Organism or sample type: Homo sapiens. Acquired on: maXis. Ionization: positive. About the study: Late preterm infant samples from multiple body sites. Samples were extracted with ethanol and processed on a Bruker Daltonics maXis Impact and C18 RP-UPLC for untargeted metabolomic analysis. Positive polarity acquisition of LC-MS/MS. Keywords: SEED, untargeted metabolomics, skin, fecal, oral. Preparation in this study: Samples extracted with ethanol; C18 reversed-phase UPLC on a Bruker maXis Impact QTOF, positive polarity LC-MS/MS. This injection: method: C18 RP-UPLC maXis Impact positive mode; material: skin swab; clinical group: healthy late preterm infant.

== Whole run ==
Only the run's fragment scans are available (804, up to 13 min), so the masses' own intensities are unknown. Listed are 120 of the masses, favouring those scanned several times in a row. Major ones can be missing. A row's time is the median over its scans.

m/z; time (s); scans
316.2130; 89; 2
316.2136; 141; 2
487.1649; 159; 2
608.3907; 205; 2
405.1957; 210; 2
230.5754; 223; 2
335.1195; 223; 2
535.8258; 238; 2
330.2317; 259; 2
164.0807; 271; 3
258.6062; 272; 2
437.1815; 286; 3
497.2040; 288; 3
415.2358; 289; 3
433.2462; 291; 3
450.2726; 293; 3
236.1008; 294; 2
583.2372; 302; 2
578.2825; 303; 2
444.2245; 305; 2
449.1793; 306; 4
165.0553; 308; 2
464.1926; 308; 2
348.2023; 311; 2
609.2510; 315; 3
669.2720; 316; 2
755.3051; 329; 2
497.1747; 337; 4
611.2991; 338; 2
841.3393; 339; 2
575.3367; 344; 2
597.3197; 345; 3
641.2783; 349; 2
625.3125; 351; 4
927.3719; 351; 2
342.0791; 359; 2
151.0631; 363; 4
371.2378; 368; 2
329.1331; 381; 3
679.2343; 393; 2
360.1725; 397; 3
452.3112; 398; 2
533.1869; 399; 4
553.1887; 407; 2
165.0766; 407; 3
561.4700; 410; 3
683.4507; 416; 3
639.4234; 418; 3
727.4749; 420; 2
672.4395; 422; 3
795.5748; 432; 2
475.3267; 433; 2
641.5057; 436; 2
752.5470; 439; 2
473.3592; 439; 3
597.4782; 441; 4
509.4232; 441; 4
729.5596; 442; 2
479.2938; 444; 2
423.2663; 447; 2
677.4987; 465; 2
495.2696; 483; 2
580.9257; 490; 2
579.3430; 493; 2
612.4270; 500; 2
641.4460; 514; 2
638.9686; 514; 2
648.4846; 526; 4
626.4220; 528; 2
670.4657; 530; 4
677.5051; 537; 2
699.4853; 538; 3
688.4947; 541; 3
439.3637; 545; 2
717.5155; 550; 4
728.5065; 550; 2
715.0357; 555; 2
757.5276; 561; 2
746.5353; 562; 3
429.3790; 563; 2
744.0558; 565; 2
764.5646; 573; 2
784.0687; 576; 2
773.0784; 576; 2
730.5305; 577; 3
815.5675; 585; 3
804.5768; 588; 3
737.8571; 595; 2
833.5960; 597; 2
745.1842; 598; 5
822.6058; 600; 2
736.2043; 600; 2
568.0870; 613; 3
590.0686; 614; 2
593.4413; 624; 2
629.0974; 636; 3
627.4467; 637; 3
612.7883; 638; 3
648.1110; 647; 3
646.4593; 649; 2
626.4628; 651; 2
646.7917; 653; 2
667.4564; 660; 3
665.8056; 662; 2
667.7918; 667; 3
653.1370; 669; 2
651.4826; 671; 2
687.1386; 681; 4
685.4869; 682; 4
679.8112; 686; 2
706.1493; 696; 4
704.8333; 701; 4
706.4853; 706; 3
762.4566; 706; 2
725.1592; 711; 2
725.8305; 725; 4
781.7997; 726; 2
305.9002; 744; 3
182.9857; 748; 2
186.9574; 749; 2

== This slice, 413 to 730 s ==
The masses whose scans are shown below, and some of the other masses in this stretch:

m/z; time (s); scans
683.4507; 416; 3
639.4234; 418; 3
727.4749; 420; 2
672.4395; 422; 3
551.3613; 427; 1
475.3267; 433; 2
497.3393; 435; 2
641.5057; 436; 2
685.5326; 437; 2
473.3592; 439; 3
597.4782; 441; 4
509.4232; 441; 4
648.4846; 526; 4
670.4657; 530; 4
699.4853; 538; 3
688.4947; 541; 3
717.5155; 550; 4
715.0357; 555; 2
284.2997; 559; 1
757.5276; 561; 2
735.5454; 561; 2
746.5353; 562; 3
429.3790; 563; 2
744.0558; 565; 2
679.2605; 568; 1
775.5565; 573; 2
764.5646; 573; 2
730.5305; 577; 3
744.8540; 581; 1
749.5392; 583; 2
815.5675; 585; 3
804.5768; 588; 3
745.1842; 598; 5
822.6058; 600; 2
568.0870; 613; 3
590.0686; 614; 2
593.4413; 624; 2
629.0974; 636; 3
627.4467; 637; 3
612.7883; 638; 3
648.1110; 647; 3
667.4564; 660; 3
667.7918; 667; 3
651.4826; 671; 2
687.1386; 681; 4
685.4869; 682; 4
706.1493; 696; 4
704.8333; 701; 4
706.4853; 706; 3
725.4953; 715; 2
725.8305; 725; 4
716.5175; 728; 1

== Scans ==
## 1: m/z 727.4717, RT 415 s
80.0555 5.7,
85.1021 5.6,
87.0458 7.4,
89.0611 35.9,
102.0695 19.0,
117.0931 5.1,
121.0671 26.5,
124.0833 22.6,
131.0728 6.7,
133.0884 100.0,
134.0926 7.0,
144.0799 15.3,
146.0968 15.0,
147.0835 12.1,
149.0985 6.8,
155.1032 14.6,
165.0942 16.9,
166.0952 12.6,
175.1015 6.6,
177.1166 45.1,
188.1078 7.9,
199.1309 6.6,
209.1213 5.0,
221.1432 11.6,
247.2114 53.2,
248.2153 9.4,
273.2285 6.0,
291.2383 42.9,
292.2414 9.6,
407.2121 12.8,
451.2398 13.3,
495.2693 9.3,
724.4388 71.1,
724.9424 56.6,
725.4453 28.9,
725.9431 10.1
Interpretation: Fragments with one fitting formula: 117.0931 C6H13O2+, 89.0611 C4H9O2+, 87.0458 C4H7O2+, 85.1021 C6H13+. Possible markers: 89.0611 (polyethylene glycol unit).

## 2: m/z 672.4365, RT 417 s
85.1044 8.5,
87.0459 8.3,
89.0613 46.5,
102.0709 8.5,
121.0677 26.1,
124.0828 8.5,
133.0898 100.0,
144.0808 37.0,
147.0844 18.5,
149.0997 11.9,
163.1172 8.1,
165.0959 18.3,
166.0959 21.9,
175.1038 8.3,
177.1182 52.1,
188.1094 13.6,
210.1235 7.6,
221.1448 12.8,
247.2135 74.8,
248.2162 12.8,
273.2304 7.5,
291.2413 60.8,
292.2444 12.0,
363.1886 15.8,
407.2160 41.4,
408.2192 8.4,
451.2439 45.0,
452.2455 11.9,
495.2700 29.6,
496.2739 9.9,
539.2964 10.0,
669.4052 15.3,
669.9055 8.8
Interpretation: Fragments with one fitting formula: 89.0613 C4H9O2+, 87.0459 C4H7O2+. Possible markers: 89.0613 (polyethylene glycol unit).

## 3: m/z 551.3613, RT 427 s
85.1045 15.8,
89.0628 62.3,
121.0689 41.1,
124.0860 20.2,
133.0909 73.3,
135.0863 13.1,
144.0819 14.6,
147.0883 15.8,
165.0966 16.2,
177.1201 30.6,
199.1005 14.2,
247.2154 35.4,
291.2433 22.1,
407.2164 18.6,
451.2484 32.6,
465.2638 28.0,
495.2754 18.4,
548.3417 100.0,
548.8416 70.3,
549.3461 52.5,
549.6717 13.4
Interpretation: Tentative composition C29H52NaO8+. This ion alone may not settle the call.

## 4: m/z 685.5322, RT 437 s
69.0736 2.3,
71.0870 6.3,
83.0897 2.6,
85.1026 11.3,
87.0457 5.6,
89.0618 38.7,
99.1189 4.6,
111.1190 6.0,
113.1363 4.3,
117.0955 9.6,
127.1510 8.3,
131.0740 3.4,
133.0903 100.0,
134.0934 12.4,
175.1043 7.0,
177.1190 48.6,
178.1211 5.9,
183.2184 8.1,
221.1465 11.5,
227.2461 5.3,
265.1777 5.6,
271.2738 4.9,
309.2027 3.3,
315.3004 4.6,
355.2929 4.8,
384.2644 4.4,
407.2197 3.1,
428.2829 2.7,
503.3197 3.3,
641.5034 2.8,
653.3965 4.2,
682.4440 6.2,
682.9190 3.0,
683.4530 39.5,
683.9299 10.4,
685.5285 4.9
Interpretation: Fragments with one fitting formula: 87.0457 C4H7O2+, 85.1026 C6H13+, 71.0870 C5H11+.

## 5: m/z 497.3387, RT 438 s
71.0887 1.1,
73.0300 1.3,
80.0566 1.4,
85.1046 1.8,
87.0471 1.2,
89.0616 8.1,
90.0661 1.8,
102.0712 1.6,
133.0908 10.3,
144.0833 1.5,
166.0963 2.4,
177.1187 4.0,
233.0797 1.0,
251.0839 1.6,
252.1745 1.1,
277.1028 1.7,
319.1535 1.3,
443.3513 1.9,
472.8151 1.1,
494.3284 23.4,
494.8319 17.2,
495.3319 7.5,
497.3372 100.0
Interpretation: Fragments with one fitting formula: 89.0616 C4H9O2+, 73.0300 C3H5O2+. Possible markers: 89.0616 (polyethylene glycol unit).

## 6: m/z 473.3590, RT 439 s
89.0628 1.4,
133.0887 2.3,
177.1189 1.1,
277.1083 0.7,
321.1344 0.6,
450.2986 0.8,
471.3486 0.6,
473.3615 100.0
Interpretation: Tentative composition C30H49O4+. A better scan would help confirm this.

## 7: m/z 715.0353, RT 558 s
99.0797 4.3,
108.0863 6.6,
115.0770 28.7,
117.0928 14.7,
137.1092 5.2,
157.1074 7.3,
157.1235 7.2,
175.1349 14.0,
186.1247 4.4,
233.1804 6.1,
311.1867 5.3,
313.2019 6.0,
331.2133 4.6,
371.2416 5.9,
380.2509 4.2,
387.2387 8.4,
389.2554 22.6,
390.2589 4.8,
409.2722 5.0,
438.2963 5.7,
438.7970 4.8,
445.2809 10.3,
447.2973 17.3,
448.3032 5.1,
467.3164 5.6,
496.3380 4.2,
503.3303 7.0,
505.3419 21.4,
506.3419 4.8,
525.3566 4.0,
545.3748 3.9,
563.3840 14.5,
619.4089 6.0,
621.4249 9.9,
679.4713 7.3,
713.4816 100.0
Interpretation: Fragments with one fitting formula: 137.1092 C8H13N2+, 117.0928 C6H13O2+.

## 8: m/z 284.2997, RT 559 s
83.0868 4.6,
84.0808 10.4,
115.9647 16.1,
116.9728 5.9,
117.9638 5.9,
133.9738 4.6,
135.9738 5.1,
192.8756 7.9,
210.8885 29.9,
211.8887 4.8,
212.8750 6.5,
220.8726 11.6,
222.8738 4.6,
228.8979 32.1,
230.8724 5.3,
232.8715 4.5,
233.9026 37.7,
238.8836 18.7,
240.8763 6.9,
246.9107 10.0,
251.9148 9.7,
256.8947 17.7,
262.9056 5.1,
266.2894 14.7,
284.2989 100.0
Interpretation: Reads as inorganic or metal-containing ion. Estimated probability 0.80.

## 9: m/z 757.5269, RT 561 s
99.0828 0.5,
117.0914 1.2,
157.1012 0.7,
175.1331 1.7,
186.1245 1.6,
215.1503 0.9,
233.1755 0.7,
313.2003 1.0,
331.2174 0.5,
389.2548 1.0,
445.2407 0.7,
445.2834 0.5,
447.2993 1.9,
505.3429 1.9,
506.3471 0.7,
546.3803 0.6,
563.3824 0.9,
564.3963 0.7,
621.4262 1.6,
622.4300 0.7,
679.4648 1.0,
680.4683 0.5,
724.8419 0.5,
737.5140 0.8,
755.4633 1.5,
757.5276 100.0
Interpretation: Tentative composition C42H75N2NaO6P+. This ion alone may not settle the call. Estimated probability 0.84.
Peak formulas, by exact mass: 117.0914 = C6H13O2+; 157.1012 = C12H13+; 175.1331 = C9H19O3+; 186.1245 = C11H17NNa+; 215.1503 = C12H20N2Na+; 445.2407 = C19H39N2NaO6P+; 757.5276 = C42H75N2NaO6P+ (precursor)

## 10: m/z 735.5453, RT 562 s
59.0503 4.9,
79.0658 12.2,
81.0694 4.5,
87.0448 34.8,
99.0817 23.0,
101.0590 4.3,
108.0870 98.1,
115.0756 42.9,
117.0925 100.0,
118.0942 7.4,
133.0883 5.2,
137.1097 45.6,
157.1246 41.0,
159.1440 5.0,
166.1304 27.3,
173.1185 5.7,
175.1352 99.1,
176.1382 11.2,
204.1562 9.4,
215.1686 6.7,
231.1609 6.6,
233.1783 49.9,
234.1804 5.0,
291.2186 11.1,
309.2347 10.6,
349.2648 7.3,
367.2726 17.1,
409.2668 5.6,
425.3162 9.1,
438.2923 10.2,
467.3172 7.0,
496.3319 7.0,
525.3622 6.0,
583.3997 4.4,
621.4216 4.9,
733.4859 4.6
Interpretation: Tentative composition C42H76N2O6P+. A better scan would help confirm this. Estimated probability 0.81.
Peak formulas, by exact mass: 59.0503 = C3H7O+; 81.0694 = C6H9+; 87.0448 = C4H7O2+; 99.0817 = C6H11O+; 101.0590 = C5H9O2+; 115.0756 = C6H11O2+; 117.0925 = C6H13O2+; 621.4216 = C36H62O6P+ (loss of C6H14N2)

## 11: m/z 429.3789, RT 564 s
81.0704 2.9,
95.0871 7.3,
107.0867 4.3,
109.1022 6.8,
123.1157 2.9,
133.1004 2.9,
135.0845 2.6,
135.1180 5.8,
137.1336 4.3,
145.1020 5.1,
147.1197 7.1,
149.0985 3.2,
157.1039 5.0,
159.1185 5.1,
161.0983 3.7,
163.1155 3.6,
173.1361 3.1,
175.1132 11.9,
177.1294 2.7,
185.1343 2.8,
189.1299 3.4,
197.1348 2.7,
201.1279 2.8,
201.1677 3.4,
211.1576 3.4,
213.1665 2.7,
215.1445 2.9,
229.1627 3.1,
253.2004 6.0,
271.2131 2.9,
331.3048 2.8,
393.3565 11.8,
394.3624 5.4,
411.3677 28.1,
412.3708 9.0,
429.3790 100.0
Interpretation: Tentatively CCC(CCC(C)C1CCC2C3C(=O)C=C4CC(O)CCC4(C)C3CCC12C)C(C)C or a related isomer (C29H48O2, [M+H]+). Estimated probability 0.51. Likely class: Steroids and steroid derivatives.
Possible structures for C29H48O2 [M+H]+ (probability): CCC(CCC(C)C1CCC2C3C(=O)C=C4CC(O)CCC4(C)C3CCC12C)C(C)C, p=0.35; CCC(CCC(C)C1CCC2C3C(C=O)=C4CC(O)CCC4(C)C3CCC12C)C(C)C, p=0.07; Stigmastane-3,6-dione, CCC(CCC(C)C1CCC2C3CC(=O)C4CC(=O)CCC4(C)C3CCC12C)C(C)C, p=0.05; not listed, p=0.53
Peak formulas, by exact mass: 81.0704 = C6H9+; 95.0871 = C7H11+; 107.0867 = C8H11+; 109.1022 = C8H13+; 123.1157 = C9H15+; 133.1004 = C10H13+; 135.1180 = C10H15+; 137.1336 = C10H17+; 145.1020 = C11H13+; 159.1185 = C12H15+; 161.0983 = C11H13O+; 175.1132 = C12H15O+; 177.1294 = C12H17O+; 185.1343 = C14H17+; 189.1299 = C13H17O+; 197.1348 = C15H17+; 201.1279 = C14H17O+; 213.1665 = C16H21+; 215.1445 = C15H19O+; 393.3565 = C29H45+ (loss of 2 H2O); 411.3677 = C29H47O+ (loss of H2O)

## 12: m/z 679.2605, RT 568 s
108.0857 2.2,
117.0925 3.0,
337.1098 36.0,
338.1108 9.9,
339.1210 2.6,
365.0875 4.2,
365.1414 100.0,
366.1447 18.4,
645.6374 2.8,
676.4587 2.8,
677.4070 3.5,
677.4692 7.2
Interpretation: Formula candidates: C33H43O15+ 0.34.

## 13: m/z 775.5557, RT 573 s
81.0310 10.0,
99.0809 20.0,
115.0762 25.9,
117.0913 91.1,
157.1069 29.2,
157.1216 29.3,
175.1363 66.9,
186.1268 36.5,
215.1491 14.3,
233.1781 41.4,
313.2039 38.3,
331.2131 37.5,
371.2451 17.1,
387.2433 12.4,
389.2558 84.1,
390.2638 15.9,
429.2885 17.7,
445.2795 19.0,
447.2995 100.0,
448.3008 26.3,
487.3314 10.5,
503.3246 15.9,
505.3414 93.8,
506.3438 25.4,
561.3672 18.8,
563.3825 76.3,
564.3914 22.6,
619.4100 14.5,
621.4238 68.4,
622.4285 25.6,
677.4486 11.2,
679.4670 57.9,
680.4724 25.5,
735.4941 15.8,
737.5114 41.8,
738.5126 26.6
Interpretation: Unassigned.

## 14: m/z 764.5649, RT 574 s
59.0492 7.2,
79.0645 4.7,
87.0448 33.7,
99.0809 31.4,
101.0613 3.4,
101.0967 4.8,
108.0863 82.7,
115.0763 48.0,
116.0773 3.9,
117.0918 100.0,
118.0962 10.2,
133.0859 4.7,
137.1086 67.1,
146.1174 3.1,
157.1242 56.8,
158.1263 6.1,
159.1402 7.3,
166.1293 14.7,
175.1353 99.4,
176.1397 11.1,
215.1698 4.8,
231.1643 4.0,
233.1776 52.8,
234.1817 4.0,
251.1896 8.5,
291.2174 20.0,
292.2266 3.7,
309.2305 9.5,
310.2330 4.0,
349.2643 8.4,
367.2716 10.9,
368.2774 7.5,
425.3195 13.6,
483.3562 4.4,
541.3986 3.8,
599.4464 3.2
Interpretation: Tentatively the lipid PC O-36:6 (C44H78NO7P, [M+H]+). A better scan would help confirm this. Estimated probability 0.59.
Peak formulas, by exact mass: 59.0492 = C3H7O+; 87.0448 = C4H7O2+; 99.0809 = C6H11O+; 101.0967 = C6H13O+; 115.0763 = C6H11O2+; 117.0918 = C6H13O2+; 157.1242 = C9H17O2+; 368.2774 = C21H38NO4+; 425.3195 = C25H46O3P+

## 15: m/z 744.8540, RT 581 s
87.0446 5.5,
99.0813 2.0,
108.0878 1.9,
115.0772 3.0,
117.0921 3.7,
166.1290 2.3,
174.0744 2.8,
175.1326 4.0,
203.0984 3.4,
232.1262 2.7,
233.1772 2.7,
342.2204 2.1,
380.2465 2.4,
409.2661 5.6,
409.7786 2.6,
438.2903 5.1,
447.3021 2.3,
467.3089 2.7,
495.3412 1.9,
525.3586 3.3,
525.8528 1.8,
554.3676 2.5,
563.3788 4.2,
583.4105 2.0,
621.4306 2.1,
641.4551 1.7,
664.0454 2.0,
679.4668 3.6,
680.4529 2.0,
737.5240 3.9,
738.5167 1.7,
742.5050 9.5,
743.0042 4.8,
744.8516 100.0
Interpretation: Fragments with one fitting formula: 115.0772 C6H11O2+, 87.0446 C4H7O2+.

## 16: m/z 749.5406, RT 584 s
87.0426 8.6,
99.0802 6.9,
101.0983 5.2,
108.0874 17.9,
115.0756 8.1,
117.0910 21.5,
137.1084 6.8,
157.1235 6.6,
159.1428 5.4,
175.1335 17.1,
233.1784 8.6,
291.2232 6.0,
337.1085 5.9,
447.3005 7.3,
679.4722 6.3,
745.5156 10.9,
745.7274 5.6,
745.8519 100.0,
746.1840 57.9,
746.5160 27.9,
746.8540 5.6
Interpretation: Fragments with one fitting formula: 137.1084 C8H13N2+, 87.0426 C4H7O2+.

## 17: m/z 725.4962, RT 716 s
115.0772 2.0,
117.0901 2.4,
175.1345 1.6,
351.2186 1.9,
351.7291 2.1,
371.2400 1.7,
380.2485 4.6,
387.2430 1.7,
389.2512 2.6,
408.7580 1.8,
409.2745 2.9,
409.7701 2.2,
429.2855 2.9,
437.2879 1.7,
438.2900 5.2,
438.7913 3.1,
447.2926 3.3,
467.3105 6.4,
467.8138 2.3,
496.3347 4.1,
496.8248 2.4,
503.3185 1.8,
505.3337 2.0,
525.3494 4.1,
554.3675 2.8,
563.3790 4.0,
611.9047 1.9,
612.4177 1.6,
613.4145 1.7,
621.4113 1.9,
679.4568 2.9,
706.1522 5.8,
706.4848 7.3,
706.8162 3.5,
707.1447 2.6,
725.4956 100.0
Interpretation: Precursor loses C2H6O to 679.4568. Fragments with one fitting formula: 115.0772 C6H11O2+.

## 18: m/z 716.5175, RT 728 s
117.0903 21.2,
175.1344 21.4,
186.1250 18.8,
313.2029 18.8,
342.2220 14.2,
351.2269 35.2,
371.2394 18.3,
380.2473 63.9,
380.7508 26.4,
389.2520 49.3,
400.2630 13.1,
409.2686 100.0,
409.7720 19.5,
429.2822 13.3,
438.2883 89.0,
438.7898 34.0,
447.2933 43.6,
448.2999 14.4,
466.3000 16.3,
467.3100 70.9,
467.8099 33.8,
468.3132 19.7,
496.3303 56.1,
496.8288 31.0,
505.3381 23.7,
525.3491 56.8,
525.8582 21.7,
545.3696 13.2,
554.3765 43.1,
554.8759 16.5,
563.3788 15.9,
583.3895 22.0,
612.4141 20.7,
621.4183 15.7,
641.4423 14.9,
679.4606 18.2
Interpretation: Tentative composition C35H74NO13+. The call may need more than this one scan. Estimated probability 0.61.
Peak formulas, by exact mass: 117.0903 = C6H13O2+; 175.1344 = C9H19O3+; 313.2029 = C17H29O5+; 342.2220 = C25H28N+; 380.2473 = C21H34NO5+; 621.4183 = C32H61O11+; 641.4423 = C32H65O12+ (loss of C3H9NO)

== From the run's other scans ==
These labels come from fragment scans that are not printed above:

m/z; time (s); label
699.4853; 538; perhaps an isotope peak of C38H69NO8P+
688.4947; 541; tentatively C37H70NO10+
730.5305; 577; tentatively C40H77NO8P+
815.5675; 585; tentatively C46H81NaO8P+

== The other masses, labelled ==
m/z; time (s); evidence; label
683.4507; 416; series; likely an ethoxylated polymer, one of a series with steps of C2H4O
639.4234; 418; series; likely an ethoxylated polymer, one of a series with steps of C2H4O
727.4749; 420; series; likely an ethoxylated polymer, one of a series with steps of C2H4O
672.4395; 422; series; likely an ethoxylated polymer, one of a series with steps of C2H4O
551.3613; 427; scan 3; tentatively C29H52NaO8+
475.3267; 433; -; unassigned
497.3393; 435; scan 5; unassigned
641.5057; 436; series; likely an ethoxylated polymer, one of a series with steps of C2H4O
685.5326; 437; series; likely an ethoxylated polymer, one of a series with steps of C2H4O
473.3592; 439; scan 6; tentatively C30H49O4+
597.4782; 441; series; likely an ethoxylated polymer, one of a series with steps of C2H4O
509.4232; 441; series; likely an ethoxylated polymer, one of a series with steps of C2H4O
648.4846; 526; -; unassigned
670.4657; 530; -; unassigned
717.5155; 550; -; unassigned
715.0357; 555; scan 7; unassigned
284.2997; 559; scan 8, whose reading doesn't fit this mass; unassigned
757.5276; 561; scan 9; tentatively C42H75N2NaO6P+
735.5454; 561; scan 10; tentatively C42H76N2O6P+
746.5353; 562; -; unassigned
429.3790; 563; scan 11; tentatively CCC(CCC(C)C1CCC2C3C(=O)C=C4CC(O)CCC4(C)C3CCC12C)C(C)C or an isomer, C29H48O2 [M+H]+
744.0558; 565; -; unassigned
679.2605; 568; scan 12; unassigned
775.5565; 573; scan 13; unassigned
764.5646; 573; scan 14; tentatively PC O-36:6, C44H78NO7P [M+H]+
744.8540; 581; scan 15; unassigned
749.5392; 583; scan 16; unassigned
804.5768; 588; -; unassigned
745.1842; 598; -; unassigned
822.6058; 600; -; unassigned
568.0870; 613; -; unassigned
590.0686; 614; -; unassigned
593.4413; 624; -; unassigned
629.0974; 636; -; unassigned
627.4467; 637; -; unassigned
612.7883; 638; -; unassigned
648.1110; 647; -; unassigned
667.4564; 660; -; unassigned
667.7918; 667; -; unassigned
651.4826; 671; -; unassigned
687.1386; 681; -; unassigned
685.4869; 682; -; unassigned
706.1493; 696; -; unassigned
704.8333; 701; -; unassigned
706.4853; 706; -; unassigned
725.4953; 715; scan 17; unassigned
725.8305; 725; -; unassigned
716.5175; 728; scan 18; tentatively C35H74NO13+